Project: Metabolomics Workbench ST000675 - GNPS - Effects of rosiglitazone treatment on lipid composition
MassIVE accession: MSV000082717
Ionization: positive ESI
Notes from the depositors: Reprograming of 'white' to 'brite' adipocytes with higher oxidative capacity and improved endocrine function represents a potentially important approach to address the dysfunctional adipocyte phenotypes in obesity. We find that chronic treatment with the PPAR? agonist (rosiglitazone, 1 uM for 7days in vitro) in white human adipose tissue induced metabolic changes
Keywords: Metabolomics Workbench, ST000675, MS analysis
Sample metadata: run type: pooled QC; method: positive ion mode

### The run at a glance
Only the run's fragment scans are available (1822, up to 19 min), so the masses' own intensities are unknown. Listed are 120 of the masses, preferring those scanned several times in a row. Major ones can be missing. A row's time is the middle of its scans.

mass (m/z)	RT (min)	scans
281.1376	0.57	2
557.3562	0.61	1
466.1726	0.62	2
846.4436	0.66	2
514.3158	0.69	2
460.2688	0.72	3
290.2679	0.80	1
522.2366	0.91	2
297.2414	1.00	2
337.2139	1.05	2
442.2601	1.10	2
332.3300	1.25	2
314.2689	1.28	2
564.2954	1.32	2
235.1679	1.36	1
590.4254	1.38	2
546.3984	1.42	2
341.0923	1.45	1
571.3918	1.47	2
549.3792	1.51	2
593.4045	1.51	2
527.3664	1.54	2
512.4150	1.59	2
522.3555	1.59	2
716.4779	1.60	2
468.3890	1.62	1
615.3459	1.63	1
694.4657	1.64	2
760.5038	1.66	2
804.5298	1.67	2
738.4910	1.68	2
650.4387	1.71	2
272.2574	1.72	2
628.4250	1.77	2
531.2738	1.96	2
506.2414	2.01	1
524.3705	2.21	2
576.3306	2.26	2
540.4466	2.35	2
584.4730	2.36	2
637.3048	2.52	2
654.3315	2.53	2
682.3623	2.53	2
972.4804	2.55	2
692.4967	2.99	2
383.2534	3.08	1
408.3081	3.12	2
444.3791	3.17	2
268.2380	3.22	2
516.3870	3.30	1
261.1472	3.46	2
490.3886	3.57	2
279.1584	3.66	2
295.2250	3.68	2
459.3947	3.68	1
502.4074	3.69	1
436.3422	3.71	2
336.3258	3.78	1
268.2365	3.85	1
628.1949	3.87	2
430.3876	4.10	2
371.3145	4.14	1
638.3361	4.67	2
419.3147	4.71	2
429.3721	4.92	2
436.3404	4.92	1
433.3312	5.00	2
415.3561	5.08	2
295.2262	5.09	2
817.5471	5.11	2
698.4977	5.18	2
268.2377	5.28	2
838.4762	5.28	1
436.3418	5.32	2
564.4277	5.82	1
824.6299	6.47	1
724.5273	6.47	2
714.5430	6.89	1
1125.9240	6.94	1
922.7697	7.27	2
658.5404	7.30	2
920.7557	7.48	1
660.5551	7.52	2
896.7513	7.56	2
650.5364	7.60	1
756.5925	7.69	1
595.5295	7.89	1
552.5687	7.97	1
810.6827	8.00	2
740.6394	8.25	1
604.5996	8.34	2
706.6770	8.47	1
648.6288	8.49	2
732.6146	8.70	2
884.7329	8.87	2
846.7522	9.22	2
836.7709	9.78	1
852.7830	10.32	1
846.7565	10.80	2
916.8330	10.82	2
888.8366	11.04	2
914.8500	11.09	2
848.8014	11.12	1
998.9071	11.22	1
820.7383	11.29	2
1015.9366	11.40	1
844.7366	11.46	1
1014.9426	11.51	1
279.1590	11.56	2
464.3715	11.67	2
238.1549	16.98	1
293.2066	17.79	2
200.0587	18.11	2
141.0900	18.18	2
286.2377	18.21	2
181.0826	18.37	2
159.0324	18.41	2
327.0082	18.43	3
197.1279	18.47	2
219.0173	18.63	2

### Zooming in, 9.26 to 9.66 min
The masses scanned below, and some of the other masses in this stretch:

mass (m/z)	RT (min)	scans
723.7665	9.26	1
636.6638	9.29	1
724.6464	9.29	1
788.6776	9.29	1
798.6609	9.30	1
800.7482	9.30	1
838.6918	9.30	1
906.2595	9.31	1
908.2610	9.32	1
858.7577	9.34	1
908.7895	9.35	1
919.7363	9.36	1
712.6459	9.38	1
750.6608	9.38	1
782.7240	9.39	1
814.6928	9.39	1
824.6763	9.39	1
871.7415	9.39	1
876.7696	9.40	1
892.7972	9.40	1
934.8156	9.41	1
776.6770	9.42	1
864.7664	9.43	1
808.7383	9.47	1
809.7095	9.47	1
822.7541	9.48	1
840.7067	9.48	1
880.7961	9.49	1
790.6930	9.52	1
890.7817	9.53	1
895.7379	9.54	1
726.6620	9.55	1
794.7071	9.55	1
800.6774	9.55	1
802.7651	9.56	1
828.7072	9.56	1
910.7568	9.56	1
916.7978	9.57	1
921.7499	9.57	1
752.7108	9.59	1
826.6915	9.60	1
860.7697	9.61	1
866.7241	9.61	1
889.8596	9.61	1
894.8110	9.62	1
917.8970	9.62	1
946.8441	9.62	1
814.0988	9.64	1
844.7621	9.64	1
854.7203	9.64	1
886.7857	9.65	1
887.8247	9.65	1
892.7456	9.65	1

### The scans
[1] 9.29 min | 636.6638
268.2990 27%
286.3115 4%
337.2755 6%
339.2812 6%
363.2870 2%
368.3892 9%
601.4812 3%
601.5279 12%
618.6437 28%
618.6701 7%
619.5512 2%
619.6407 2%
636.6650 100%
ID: Composition C42H86NO2+; not identified further. This scan alone may not settle the call.

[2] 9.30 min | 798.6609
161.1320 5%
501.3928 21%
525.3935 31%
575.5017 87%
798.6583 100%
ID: Best ion formula, uncertain: C50H88NO6+.
Peak formulas, by exact mass:
  161.1320 = C12H17+
  501.3928 = C32H53O4+
  525.3935 = C34H53O4+
  575.5017 = C37H67O4+
  798.6583 = C50H88NO6+ precursor

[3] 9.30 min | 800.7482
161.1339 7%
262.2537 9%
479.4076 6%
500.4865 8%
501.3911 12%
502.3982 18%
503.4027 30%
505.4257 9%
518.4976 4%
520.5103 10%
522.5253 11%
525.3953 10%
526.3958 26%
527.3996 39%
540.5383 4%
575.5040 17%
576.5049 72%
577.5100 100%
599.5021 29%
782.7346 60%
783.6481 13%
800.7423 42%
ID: Best ion formula, uncertain: C52H98NO4+. This scan alone may not settle the call.

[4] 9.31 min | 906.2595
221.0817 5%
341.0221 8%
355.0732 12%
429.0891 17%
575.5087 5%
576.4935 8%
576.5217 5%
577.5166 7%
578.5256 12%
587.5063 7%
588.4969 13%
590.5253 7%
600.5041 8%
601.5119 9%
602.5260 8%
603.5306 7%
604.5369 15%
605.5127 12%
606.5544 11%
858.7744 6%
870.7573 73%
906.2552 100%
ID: Likely siloxane background ion. This scan alone may not settle the call. (p = 0.93)

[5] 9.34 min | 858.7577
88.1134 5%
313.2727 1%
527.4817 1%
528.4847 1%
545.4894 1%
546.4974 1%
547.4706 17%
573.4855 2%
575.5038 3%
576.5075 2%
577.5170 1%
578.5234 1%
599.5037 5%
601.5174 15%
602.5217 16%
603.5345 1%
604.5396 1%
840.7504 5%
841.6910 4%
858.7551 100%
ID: Composition C54H100NO6+; not identified further. (p = 0.92).
Peak formulas, by exact mass:
  313.2727 = C19H37O3+
  527.4817 = C36H63O2+
  545.4894 = C36H65O3+
  547.4706 = C35H63O4+
  573.4855 = C37H65O4+
  575.5038 = C37H67O4+
  599.5037 = C39H67O4+
  601.5174 = C39H69O4+
  840.7504 = C54H98NO5+ loss of H2O
  858.7551 = C54H100NO6+ precursor

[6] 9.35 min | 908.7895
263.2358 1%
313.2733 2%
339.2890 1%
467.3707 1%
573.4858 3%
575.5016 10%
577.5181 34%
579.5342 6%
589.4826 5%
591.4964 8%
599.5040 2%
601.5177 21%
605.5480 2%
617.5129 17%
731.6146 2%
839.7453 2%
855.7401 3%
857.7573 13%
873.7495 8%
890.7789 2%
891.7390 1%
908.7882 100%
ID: Likely formula C55H102O8 ([M+NH4]+, ion C55H106NO8+). (p = 0.80).
Peak formulas, by exact mass:
  313.2733 = C19H37O3+
  575.5016 = C37H67O4+
  577.5181 = C37H69O4+
  579.5342 = C37H71O4+
  591.4964 = C37H67O5+
  605.5480 = C39H73O4+
  855.7401 = C55H99O6+ loss of 2 H2O + NH3
  873.7495 = C55H101O7+ loss of H2O + NH3
  890.7789 = C55H104NO7+ loss of H2O
  908.7882 = C55H106NO8+ precursor

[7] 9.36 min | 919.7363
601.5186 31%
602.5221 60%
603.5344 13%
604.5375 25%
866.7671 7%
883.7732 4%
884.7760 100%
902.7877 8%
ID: Composition C57H100NaO7+; not identified further. Another ion of the same compound would help confirm this. (p = 0.97)

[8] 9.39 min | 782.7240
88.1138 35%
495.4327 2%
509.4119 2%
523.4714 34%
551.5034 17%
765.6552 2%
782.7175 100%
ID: Composition C48H96NO6+; not identified further. (p = 0.93). Likely class: Glycerolipids. This scan alone may not settle the call.
Peak formulas, by exact mass:
  523.4714 = C33H63O4+
  551.5034 = C35H67O4+
  782.7175 = C48H96NO6+ precursor

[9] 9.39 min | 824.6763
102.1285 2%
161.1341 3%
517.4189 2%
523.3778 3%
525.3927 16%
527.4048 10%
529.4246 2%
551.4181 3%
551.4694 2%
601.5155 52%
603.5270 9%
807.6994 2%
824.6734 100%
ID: Best ion formula, uncertain: C52H90NO6+.
Peak formulas, by exact mass:
  523.3778 = C34H51O4+
  525.3927 = C34H53O4+
  529.4246 = C34H57O4+
  601.5155 = C39H69O4+
  824.6734 = C52H90NO6+ precursor

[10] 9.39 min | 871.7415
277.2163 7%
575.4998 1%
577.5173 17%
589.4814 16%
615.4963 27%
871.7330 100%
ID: Best ion formula, uncertain: C55H99O7+.
Peak formulas, by exact mass:
  277.2163 = C18H29O2+
  575.4998 = C37H67O4+
  577.5173 = C37H69O4+
  589.4814 = C37H65O5+
  615.4963 = C39H67O5+
  871.7330 = C55H99O7+ precursor

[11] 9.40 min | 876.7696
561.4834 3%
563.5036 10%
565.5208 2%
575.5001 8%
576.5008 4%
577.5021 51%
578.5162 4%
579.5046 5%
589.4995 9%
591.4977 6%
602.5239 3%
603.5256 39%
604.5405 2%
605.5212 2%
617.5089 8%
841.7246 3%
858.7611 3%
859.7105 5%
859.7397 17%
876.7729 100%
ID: Best ion formula, uncertain: C54H102NO7+. (p = 0.85). Likely class: Glycerolipids. This scan alone may not settle the call.
Peak formulas, by exact mass:
  563.5036 = C36H67O4+
  565.5208 = C36H69O4+
  575.5001 = C37H67O4+
  577.5021 = C33H69O7+
  578.5162 = C36H68NO4+
  591.4977 = C37H67O5+
  841.7246 = C54H97O6+ loss of H2O + NH3
  858.7611 = C54H100NO6+ loss of H2O
  859.7397 = C54H99O7+ loss of NH3
  876.7729 = C54H102NO7+ precursor

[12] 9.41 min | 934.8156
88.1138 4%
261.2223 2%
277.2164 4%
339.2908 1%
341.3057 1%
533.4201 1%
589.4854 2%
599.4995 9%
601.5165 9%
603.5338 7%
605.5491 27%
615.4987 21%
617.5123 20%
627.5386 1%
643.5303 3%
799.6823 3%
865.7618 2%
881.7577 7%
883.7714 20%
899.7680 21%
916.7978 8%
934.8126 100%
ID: Composition C57H108NO8+; not identified further. (p = 0.95). Likely class: Glycerolipids.
Peak formulas, by exact mass:
  261.2223 = C18H29O+
  277.2164 = C18H29O2+
  339.2908 = C21H39O3+
  341.3057 = C21H41O3+
  533.4201 = C33H57O5+
  589.4854 = C37H65O5+
  601.5165 = C39H69O4+
  603.5338 = C39H71O4+
  605.5491 = C39H73O4+
  617.5123 = C39H69O5+
  881.7577 = C57H101O6+ loss of 2 H2O + NH3
  899.7680 = C57H103O7+ loss of H2O + NH3
  916.7978 = C57H106NO7+ loss of H2O
  934.8126 = C57H108NO8+ precursor

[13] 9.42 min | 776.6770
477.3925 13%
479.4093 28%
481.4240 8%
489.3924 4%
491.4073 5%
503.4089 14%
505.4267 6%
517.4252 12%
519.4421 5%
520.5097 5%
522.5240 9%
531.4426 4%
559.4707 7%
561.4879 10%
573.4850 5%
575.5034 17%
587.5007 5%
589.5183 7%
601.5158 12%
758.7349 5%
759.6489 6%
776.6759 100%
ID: Composition C48H90NO6+; not identified further. (p = 0.99). Likely class: Glycerolipids.
Peak formulas, by exact mass:
  477.3925 = C30H53O4+
  479.4093 = C30H55O4+
  481.4240 = C30H57O4+
  489.3924 = C31H53O4+
  491.4073 = C31H55O4+
  503.4089 = C32H55O4+
  505.4267 = C32H57O4+
  517.4252 = C33H57O4+
  519.4421 = C33H59O4+
  520.5097 = C34H66NO2+
  522.5240 = C34H68NO2+
  531.4426 = C34H59O4+
  559.4707 = C36H63O4+
  561.4879 = C36H65O4+
  573.4850 = C37H65O4+
  575.5034 = C37H67O4+
  587.5007 = C38H67O4+ loss of C10H23NO2
  589.5183 = C38H69O4+ loss of C10H21NO2
  601.5158 = C39H69O4+ loss of C9H21NO2
  759.6489 = C48H87O6+ loss of NH3
  776.6759 = C48H90NO6+ precursor

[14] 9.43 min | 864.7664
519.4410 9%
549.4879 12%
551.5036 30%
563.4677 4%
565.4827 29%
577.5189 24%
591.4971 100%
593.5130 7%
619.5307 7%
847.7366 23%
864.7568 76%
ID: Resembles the [M+NH4]+ spectrum of TG 49:1 (m/z 836.7702); the precursor differs by +CO. Ion C53H102NO7+, neutral C53H98O7. The link is tentative.
Peak formulas, by exact mass:
  549.4879 = C35H65O4+
  551.5036 = C35H67O4+
  563.4677 = C35H63O5+
  565.4827 = C35H65O5+
  577.5189 = C37H69O4+
  591.4971 = C37H67O5+
  593.5130 = C37H69O5+
  619.5307 = C39H71O5+
  864.7568 = C53H102NO7+ precursor

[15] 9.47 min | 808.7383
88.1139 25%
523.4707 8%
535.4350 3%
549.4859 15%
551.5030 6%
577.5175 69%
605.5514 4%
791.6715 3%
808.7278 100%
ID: Composition C50H98NO6+; not identified further. (p = 0.96).
Peak formulas, by exact mass:
  523.4707 = C33H63O4+
  549.4859 = C35H65O4+
  551.5030 = C35H67O4+
  577.5175 = C37H69O4+
  605.5514 = C39H73O4+

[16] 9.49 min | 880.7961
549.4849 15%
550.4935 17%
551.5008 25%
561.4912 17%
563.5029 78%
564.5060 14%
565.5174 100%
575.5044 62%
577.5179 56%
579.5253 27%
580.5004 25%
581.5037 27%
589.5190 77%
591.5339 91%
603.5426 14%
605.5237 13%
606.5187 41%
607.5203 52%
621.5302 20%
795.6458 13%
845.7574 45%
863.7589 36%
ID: Best ion formula, uncertain: C54H106NO7+. (p = 0.80). Likely class: Glycerolipids.
Peak formulas, by exact mass:
  549.4849 = C35H65O4+
  551.5008 = C35H67O4+
  563.5029 = C36H67O4+
  565.5174 = C36H69O4+
  577.5179 = C37H69O4+
  591.5339 = C38H71O4+
  845.7574 = C54H101O6+ loss of H2O + NH3

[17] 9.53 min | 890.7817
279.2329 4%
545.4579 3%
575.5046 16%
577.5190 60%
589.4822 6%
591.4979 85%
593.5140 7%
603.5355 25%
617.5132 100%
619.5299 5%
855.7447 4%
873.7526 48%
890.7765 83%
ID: Best ion formula, uncertain: C55H104NO7+.
Peak formulas, by exact mass:
  575.5046 = C37H67O4+
  577.5190 = C37H69O4+
  589.4822 = C37H65O5+
  591.4979 = C37H67O5+
  593.5140 = C37H69O5+
  603.5355 = C39H71O4+
  617.5132 = C39H69O5+
  619.5299 = C39H71O5+
  873.7526 = C55H101O7+ loss of NH3
  890.7765 = C55H104NO7+ precursor

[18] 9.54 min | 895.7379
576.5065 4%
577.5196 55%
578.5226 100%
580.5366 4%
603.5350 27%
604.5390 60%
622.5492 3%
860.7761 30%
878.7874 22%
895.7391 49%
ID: Best ion formula, uncertain: C55H100NaO7+.

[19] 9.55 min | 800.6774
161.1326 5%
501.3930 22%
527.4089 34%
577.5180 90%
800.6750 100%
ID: Best ion formula, uncertain: C50H90NO6+.
Peak formulas, by exact mass:
  161.1326 = C12H17+
  501.3930 = C32H53O4+
  527.4089 = C34H55O4+
  577.5180 = C37H69O4+
  800.6750 = C50H90NO6+ precursor

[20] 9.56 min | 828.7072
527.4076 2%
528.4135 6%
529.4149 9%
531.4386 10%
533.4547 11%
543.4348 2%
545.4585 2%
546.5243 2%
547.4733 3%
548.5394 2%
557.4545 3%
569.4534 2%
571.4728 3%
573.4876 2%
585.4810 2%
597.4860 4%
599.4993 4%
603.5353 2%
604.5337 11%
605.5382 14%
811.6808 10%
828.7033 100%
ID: Composition C52H94NO6+; not identified further. (p = 0.99). Likely class: Glycerolipids.
Peak formulas, by exact mass:
  527.4076 = C34H55O4+
  531.4386 = C34H59O4+
  533.4547 = C34H61O4+
  545.4585 = C35H61O4+
  546.5243 = C36H68NO2+
  547.4733 = C35H63O4+
  548.5394 = C36H70NO2+
  557.4545 = C36H61O4+
  569.4534 = C37H61O4+
  571.4728 = C37H63O4+
  573.4876 = C37H65O4+
  597.4860 = C39H65O4+
  599.4993 = C39H67O4+
  603.5353 = C39H71O4+
  604.5337 = C38H70NO4+
  811.6808 = C52H91O6+ loss of NH3
  828.7033 = C52H94NO6+ precursor

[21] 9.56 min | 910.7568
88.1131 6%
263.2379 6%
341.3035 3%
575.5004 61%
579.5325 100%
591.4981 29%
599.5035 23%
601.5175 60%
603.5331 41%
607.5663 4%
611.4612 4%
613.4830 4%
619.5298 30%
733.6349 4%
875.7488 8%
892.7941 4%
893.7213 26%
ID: Best ion formula, uncertain: C57H100NO7+.
Peak formulas, by exact mass:
  263.2379 = C18H31O+
  575.5004 = C37H67O4+
  579.5325 = C37H71O4+
  591.4981 = C37H67O5+
  599.5035 = C39H67O4+
  601.5175 = C39H69O4+
  603.5331 = C39H71O4+
  619.5298 = C39H71O5+
  733.6349 = C46H85O6+ loss of C11H15NO
  893.7213 = C57H97O7+ loss of NH3

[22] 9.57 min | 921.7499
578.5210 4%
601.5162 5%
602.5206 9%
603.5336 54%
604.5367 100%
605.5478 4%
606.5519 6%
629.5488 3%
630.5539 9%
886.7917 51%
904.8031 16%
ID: Best ion formula, uncertain: C57H102NaO7+.

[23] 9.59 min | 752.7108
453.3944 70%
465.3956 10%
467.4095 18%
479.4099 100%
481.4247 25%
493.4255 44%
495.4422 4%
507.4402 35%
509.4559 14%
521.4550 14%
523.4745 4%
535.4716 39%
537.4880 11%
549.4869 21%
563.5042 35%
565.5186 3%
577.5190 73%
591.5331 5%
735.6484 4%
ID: Best ion formula, uncertain: C47H94NO5+. This scan alone may not settle the call. Some main peaks are unassigned, so the spectrum may be mixed.

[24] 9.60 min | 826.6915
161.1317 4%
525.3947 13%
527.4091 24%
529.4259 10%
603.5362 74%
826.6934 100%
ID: Best ion formula, uncertain: C52H92NO6+.
Peak formulas, by exact mass:
  161.1317 = C12H17+
  525.3947 = C34H53O4+
  527.4091 = C34H55O4+
  529.4259 = C34H57O4+
  603.5362 = C39H71O4+
  826.6934 = C52H92NO6+ precursor

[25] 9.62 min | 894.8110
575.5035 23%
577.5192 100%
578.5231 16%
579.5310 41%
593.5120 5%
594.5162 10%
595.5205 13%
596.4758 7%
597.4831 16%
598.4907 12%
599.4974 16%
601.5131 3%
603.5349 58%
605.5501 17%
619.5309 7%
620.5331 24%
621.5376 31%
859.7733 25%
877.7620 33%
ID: Best ion formula, uncertain: C55H108NO7+. (p = 0.77). Likely class: Glycerolipids.
Peak formulas, by exact mass:
  577.5192 = C37H69O4+
  579.5310 = C37H71O4+
  593.5120 = C37H69O5+
  605.5501 = C39H73O4+
  859.7733 = C55H103O6+ loss of H2O + NH3

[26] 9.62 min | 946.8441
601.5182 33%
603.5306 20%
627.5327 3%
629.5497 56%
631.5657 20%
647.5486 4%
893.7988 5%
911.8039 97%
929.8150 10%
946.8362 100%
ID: Best ion formula, uncertain: C59H112NO7+.
Peak formulas, by exact mass:
  601.5182 = C39H69O4+
  603.5306 = C39H71O4+
  629.5497 = C41H73O4+
  631.5657 = C41H75O4+
  893.7988 = C59H105O5+ loss of 2 H2O + NH3
  911.8039 = C59H107O6+ loss of H2O + NH3
  929.8150 = C59H109O7+ loss of NH3
  946.8362 = C59H112NO7+ precursor

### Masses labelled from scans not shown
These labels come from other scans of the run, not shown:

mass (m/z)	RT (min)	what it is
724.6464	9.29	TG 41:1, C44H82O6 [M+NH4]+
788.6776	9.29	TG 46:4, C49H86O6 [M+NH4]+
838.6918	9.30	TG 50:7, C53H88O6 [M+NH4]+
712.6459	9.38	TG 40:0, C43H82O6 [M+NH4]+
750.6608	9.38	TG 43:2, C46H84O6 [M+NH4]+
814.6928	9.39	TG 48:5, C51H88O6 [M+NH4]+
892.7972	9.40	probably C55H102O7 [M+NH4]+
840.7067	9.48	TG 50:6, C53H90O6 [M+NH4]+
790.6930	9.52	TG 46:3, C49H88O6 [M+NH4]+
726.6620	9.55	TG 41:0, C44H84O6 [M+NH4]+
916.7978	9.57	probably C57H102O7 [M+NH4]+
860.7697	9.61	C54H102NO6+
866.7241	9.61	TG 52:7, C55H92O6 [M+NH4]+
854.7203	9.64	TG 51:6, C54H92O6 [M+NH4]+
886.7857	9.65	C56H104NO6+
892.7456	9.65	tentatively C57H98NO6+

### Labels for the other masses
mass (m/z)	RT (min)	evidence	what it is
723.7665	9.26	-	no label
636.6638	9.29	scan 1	probably C42H86NO2+
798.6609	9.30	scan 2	tentatively C50H88NO6+
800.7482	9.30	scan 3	tentatively C52H98NO4+
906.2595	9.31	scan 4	probably a siloxane background ion
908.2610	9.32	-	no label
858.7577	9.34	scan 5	C54H100NO6+
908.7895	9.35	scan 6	probably C55H102O8 [M+NH4]+
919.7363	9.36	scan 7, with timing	probably C57H100NaO7+, though it may just be [M+2Na-H]+ of the molecule that gives 892.7972 (C55H102O7)
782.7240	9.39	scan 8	probably C48H96NO6+
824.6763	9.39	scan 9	tentatively C52H90NO6+
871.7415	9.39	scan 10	tentatively C55H99O7+
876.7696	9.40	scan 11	tentatively C54H102NO7+
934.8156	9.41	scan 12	C57H108NO8+
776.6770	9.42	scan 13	C48H90NO6+
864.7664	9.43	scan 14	probably C53H98O7 [M+NH4]+
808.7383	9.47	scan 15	C50H98NO6+
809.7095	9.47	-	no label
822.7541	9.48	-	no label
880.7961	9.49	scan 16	tentatively C54H106NO7+
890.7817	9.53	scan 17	tentatively C55H104NO7+
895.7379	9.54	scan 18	tentatively C55H100NaO7+
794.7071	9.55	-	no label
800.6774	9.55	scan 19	tentatively C50H90NO6+
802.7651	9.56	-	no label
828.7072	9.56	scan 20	C52H94NO6+
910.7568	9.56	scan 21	tentatively C57H100NO7+
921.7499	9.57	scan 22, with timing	probably [M+Na]+ of the molecule that gives 916.7978 (C57H102O7)
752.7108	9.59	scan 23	tentatively C47H94NO5+ (the spectrum may be mixed)
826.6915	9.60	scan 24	tentatively C52H92NO6+
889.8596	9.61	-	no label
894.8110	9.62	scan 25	tentatively C55H108NO7+
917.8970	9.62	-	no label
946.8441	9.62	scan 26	tentatively C59H112NO7+
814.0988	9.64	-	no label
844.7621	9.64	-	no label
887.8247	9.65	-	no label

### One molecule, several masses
- At 9.57 min, 2 masses probably come from one molecule, C57H102O7: 916.7978 [M+NH4]+ and 921.7499 [M+Na]+.